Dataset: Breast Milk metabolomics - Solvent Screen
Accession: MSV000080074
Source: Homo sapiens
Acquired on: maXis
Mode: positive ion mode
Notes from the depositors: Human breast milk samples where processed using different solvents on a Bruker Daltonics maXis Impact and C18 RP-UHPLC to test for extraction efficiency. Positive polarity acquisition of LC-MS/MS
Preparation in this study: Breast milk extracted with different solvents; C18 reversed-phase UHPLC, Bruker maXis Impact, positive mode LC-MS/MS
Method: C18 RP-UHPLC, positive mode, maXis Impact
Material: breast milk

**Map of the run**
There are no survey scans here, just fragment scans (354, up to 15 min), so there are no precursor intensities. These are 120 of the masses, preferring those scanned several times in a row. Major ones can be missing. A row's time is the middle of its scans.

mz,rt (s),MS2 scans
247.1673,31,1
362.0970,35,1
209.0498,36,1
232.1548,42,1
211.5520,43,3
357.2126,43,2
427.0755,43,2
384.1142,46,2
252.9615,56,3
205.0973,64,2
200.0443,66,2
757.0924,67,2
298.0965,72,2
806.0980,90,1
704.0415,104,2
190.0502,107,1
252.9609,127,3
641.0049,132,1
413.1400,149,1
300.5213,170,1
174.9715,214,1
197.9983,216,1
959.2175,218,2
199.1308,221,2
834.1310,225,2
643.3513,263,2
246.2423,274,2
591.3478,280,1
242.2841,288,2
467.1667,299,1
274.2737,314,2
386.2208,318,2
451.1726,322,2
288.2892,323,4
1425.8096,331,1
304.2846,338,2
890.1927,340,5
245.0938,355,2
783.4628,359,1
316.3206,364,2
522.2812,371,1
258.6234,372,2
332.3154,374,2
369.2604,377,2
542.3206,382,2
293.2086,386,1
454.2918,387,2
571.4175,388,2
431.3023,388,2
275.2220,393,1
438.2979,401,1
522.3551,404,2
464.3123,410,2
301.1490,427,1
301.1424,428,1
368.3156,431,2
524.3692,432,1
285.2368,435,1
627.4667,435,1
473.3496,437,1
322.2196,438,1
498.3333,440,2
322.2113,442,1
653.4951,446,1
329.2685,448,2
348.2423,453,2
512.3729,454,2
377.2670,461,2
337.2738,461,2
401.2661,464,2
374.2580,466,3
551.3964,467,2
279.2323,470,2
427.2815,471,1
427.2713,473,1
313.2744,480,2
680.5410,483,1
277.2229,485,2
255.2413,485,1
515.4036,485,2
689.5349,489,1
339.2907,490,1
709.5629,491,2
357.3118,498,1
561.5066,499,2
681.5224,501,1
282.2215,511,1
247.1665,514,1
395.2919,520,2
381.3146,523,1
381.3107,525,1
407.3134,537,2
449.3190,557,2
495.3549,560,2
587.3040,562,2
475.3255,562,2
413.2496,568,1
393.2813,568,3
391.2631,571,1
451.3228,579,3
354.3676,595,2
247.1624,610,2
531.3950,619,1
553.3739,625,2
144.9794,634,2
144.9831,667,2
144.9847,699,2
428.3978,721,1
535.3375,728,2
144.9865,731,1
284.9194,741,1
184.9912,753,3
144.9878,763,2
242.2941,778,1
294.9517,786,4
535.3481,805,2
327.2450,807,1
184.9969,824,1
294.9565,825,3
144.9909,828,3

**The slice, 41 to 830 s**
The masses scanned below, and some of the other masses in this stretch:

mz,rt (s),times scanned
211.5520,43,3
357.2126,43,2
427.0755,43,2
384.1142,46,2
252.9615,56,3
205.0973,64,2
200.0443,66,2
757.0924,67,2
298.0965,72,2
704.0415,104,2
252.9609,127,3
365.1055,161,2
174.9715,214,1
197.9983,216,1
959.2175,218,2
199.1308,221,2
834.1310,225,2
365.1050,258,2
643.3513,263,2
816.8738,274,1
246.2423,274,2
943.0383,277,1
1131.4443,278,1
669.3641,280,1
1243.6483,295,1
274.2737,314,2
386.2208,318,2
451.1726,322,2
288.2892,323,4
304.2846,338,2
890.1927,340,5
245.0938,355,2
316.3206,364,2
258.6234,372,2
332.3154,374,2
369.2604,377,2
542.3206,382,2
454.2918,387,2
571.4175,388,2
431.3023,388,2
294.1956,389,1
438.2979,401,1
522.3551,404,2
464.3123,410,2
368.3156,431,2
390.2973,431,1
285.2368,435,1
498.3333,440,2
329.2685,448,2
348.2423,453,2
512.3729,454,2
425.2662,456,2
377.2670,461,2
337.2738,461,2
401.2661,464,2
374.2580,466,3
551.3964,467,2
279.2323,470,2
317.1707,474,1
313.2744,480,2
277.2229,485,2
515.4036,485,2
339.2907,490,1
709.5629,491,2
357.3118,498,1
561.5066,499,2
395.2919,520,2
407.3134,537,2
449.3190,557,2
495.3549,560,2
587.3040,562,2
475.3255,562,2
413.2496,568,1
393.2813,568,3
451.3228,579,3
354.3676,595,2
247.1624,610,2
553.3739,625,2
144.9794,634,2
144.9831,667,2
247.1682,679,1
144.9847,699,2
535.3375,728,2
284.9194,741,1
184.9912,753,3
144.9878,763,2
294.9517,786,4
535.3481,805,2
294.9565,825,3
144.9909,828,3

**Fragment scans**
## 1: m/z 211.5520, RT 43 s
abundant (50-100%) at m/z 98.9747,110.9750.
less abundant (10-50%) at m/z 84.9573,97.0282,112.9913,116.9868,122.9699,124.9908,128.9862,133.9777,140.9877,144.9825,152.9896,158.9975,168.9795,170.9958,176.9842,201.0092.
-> No annotation.

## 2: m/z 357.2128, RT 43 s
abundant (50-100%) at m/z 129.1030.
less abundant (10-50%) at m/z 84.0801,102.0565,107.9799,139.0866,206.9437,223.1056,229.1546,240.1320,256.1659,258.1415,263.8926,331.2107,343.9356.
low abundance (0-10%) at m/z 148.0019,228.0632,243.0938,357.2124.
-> Low-mass fragments fit 84.0801 C5H10N+. Possible markers: 84.0801 (lysine or pipecolate immonium).

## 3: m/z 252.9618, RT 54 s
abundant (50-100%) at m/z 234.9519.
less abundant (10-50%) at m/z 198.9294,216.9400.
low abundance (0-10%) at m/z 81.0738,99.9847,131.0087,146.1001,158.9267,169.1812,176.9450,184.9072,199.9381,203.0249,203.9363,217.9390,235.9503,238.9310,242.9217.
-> Reads as inorganic or metal-containing ion. This scan alone may not settle the call.

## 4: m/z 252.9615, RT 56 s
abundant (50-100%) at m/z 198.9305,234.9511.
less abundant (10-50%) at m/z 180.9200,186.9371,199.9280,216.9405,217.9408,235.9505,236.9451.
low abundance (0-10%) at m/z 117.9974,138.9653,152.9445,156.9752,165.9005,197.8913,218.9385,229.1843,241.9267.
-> Reads as inorganic or metal-containing ion. This scan alone may not settle the call.

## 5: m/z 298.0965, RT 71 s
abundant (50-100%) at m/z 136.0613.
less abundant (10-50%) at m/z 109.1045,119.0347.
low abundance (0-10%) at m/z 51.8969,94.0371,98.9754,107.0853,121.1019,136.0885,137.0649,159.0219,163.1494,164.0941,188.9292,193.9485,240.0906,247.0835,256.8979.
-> Likely formula C11H15N5O3S ([M+H]+, ion C11H16N5O3S+). This scan alone may not settle the call.
Peak assignments: 240.0906 C9H14N5OS+ (loss of C2H2O2) | 159.0219 C5H7N2O2S+ | 136.0613 C5H6N5+ | 119.0347 C5H3N4+ | 107.0853 C8H11+

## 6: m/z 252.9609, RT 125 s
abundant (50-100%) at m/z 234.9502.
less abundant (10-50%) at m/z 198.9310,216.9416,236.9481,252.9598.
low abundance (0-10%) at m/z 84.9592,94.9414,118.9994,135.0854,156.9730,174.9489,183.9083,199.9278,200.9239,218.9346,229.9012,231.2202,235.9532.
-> Reads as inorganic or metal-containing ion. This scan alone may not settle the call.

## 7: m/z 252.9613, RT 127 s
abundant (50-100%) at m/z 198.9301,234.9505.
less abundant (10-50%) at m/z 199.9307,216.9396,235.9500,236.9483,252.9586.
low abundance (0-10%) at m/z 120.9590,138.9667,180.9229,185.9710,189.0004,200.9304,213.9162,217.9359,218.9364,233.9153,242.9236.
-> Reads as inorganic or metal-containing ion.

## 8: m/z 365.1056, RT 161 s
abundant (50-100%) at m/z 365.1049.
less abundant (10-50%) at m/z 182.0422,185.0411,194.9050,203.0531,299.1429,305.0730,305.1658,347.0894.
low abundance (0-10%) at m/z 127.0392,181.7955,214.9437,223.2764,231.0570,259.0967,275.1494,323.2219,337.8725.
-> Tentative composition C12H22NaO11+.

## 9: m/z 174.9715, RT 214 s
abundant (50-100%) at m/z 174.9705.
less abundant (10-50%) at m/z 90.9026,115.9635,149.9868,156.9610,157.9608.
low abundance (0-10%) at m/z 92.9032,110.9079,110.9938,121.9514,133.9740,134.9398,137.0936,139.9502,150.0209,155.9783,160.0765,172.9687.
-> Losses from the precursor: H2O to 156.9610.

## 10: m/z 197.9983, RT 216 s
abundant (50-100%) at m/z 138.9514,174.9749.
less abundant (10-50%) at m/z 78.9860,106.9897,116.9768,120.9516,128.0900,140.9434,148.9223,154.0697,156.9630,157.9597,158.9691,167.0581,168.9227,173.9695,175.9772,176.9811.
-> No annotation.

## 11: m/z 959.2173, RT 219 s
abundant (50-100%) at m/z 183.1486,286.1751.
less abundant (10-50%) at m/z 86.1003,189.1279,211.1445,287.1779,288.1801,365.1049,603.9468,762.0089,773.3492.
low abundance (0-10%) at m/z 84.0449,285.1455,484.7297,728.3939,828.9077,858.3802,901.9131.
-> Low-mass fragments fit 84.0449 C4H6NO+.

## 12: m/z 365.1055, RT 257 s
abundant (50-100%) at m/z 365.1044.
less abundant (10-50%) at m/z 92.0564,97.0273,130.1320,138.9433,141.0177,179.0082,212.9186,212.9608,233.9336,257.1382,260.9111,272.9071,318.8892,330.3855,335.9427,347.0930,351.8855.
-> Tentative composition C12H22NaO11+. Some main peaks are unassigned, so the spectrum may be mixed.

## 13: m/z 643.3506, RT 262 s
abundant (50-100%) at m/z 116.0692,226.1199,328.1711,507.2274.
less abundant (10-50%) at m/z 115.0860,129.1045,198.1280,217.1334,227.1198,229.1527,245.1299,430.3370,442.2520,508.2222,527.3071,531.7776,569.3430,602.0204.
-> Low-mass fragments fit 116.0692 C5H10NO2+, 115.0860 C5H11N2O+.

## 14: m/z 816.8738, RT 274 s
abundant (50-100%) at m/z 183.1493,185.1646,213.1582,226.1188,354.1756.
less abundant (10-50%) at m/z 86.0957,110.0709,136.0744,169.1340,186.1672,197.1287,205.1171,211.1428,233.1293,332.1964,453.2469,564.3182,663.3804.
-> Low-mass fragments fit 86.0957 C5H12N+. Possible markers: 86.0957 (leucine or isoleucine immonium).

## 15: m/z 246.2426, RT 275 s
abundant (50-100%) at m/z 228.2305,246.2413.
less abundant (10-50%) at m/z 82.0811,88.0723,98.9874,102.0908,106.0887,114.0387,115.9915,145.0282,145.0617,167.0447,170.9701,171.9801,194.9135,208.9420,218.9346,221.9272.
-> Tentative composition C14H32NO2+. Some main peaks are unassigned, so the spectrum may be mixed.

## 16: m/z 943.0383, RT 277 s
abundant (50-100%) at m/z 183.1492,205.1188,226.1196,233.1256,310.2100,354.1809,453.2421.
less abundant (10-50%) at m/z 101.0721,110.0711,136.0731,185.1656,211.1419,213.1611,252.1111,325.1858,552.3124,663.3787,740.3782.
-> Low-mass fragments fit 101.0721 C4H9N2O+.

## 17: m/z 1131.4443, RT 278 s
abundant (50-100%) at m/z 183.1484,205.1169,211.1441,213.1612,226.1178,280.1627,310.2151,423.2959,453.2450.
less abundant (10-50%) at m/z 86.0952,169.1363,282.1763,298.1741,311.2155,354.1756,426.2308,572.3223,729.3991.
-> Low-mass fragments fit 86.0952 C5H12N+. Possible markers: 86.0952 (leucine or isoleucine immonium).

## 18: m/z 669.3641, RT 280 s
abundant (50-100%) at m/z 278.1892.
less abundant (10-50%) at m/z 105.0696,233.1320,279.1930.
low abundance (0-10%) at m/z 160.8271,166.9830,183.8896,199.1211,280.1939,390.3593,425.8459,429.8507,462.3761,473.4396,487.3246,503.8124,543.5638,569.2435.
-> Tentative composition C42H50N2NaO4+. This scan alone may not settle the call.
Peak assignments: 569.2435 C35H34N2NaO4+ | 105.0696 C8H9+
Chance of each structure for C21H25NO2 [2M+Na]+: CN(C)CCCC1(OC=O)c2ccccc2CCc2ccccc21 (in silico): 0.12 | not listed: 0.88

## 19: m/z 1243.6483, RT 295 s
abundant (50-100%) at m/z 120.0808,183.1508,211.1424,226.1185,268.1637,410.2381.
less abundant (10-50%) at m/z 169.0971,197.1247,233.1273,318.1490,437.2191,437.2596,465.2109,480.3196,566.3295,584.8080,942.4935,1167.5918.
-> Low-mass fragments fit 120.0808 C8H10N+. Possible markers: 120.0808 (phenylalanine immonium).

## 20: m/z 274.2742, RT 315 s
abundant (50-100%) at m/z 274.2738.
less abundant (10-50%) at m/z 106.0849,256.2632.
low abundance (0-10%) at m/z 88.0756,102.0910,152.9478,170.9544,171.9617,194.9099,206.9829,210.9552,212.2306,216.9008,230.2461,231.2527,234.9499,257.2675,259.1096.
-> Likely formula C16H35NO2 ([M+H]+, ion C16H36NO2+).
Peak assignments: 274.2738 C16H36NO2+ precursor | 256.2632 C16H34NO+ (loss of H2O) | 230.2461 C14H32NO+ (loss of C2H4O) | 106.0849 C4H12NO2+ | 102.0910 C5H12NO+ | 88.0756 C4H10NO+
Chance of each structure: Lauryldiethanolamine, CCCCCCCCCCCCN(CCO)CCO as [M+H]+: 0.38 | Palmitic acid, CCCCCCCCCCCCCCCC(=O)O as [M+NH4]+: 0.11 | not listed: 0.51

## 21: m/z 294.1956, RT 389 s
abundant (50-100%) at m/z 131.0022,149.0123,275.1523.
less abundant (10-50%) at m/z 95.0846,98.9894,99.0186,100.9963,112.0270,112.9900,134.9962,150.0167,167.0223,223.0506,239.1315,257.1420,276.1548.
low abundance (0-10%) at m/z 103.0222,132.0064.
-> No annotation.

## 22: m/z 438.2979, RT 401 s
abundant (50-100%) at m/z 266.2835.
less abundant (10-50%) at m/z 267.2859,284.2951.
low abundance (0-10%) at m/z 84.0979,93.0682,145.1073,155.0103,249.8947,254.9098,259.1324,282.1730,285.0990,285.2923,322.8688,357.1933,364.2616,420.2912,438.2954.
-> Tentatively the lipid LPE O-16:1 (C21H44NO6P, [M+H]+).
Peak assignments: 438.2954 C21H45NO6P+ precursor | 364.2616 C18H39NO4P+ (loss of C3H6O2) | 284.2951 C18H38NO+ | 266.2835 C18H36N+ | 259.1324 C9H24O6P+ | 155.0103 C3H8O5P+ | 93.0682 C7H9+

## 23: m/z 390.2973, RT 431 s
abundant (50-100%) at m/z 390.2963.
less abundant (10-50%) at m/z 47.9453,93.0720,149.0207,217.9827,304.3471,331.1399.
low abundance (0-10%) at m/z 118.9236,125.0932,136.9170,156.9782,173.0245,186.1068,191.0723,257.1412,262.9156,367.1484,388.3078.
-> Tentative composition C22H41NNaO3+. This ion alone may not settle the call.

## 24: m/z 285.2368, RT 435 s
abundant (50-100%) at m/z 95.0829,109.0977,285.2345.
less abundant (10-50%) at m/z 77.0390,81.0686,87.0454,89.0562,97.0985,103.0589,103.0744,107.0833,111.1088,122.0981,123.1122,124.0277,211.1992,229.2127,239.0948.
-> Low-mass fragments fit 77.0390 C6H5+.

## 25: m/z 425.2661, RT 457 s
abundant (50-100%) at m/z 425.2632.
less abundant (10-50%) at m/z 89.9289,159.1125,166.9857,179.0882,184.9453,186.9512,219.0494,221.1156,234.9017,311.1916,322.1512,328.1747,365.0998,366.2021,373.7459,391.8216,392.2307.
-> Tentative composition C25H38NaO4+. This ion alone may not settle the call. Some main peaks are unassigned, so the spectrum may be mixed.

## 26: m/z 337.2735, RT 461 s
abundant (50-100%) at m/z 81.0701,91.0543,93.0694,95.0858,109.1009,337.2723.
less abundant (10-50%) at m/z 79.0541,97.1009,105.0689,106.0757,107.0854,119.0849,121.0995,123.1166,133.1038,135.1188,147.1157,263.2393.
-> Tentatively the lipid MG 18:2 (C21H38O4, [M+H-H2O]+).
Peak assignments: 337.2723 C21H37O3+ precursor | 147.1157 C11H15+ | 123.1166 C9H15+ | 121.0995 C9H13+ | 119.0849 C9H11+ | 109.1009 C8H13+ | 107.0854 C8H11+ | 105.0689 C8H9+ | 97.1009 C7H13+ | 95.0858 C7H11+ | 93.0694 C7H9+ | 91.0543 C7H7+ | 81.0701 C6H9+ | 79.0541 C6H7+

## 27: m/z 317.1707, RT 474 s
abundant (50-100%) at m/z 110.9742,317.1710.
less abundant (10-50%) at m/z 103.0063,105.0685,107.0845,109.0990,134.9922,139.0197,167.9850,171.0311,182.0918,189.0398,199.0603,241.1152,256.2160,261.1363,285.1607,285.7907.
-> Unassigned.

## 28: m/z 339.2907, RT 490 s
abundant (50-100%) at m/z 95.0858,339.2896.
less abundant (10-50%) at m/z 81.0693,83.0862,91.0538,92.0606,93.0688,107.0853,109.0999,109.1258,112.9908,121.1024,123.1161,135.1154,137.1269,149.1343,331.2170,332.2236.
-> Tentative composition C21H39O3+.

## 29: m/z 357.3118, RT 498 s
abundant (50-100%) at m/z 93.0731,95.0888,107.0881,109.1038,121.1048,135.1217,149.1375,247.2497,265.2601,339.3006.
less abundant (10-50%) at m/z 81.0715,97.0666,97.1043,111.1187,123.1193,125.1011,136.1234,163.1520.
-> Tentative composition C20H41N2O3+. This spectrum alone may not be enough to confirm it. Some main peaks are unassigned, so the spectrum may be mixed.

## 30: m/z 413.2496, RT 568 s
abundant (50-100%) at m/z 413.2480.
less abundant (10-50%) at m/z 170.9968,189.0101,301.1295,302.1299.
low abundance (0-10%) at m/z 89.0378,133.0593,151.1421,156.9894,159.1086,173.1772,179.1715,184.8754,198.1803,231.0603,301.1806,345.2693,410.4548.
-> Low-mass fragments fit 173.1772 C8H21N4+.

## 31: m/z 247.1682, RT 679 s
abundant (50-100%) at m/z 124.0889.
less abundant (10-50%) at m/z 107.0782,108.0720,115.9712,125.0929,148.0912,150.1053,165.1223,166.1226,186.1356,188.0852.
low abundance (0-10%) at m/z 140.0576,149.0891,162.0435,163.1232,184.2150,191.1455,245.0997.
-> Tentative composition C16H23O2+. Some main peaks are unassigned, so the spectrum may be mixed.

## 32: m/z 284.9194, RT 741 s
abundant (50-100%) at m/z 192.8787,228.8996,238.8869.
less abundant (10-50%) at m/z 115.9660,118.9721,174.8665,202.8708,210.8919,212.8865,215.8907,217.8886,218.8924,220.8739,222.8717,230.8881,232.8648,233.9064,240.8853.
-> Losses from the precursor: 3 H2O to 230.8881.

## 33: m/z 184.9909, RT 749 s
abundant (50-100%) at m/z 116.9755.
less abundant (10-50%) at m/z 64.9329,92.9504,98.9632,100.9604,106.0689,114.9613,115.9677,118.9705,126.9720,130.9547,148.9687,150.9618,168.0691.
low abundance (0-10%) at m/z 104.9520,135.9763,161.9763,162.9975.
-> Losses from the precursor: 2 H2O to 148.9687.

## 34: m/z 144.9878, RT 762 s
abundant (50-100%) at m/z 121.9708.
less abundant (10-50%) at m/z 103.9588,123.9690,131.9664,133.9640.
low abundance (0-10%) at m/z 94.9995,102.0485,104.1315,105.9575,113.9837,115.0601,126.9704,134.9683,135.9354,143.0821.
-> Reads as inorganic or metal-containing ion.

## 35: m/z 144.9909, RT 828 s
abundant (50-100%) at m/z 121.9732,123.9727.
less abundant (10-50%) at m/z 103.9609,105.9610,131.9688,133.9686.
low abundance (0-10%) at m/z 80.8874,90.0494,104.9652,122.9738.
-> Reads as inorganic or metal-containing ion.

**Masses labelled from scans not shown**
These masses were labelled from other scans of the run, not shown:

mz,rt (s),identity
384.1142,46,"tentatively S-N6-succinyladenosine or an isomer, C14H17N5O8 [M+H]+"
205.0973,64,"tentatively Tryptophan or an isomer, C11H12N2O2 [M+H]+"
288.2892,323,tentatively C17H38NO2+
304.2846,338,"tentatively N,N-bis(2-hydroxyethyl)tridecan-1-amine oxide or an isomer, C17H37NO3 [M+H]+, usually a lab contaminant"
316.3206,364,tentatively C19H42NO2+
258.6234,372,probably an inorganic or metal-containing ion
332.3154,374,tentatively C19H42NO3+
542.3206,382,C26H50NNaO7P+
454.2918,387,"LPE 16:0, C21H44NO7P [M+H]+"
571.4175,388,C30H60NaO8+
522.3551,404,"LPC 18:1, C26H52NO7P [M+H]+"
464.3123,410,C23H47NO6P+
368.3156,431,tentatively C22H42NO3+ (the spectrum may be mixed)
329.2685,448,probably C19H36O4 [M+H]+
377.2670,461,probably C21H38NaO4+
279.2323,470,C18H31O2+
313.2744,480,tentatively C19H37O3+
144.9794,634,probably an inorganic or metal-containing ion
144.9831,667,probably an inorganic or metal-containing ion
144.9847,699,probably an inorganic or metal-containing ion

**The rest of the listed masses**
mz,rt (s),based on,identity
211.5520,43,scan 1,unknown
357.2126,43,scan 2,unknown
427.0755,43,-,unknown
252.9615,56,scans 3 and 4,probably an inorganic or metal-containing ion
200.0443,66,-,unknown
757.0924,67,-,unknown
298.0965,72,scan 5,probably C11H15N5O3S [M+H]+
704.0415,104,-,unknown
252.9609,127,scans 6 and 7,probably an inorganic or metal-containing ion
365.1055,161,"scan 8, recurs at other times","tentatively C12H22NaO11+ (perhaps background, or a peak's tail)"
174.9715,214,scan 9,unknown
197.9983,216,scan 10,unknown
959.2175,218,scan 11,unknown
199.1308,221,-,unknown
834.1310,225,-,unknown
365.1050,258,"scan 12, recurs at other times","tentatively C12H22NaO11+ (the spectrum may be mixed) (perhaps background, or a peak's tail)"
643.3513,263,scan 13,unknown
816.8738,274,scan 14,unknown
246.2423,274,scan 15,tentatively C14H32NO2+ (the spectrum may be mixed)
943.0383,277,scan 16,unknown
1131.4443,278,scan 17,unknown
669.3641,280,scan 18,tentatively C42H50N2NaO4+
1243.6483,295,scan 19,unknown
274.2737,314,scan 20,probably C16H35NO2 [M+H]+
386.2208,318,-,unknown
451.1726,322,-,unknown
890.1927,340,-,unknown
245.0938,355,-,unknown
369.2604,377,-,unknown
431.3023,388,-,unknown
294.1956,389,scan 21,unknown
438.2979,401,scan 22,"tentatively LPE O-16:1, C21H44NO6P [M+H]+"
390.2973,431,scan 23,tentatively C22H41NNaO3+
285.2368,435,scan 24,unknown
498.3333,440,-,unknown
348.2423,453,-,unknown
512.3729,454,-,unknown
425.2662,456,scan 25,tentatively C25H38NaO4+ (the spectrum may be mixed)
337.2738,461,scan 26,"tentatively MG 18:2, C21H38O4 [M+H-H2O]+"
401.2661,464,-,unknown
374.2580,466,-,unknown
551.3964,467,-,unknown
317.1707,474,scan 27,unknown
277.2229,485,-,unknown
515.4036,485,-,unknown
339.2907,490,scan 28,tentatively C21H39O3+
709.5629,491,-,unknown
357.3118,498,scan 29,tentatively C20H41N2O3+ (the spectrum may be mixed)
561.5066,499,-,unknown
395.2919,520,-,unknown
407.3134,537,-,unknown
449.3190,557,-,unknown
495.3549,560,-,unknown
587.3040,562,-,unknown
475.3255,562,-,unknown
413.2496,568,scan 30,unknown
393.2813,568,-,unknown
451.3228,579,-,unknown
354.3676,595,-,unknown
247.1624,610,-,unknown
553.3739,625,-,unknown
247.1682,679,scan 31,tentatively C16H23O2+ (the spectrum may be mixed)
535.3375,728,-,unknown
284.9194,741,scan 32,unknown
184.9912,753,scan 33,unknown
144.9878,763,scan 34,probably an inorganic or metal-containing ion
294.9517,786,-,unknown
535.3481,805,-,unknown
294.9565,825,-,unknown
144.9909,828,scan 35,probably an inorganic or metal-containing ion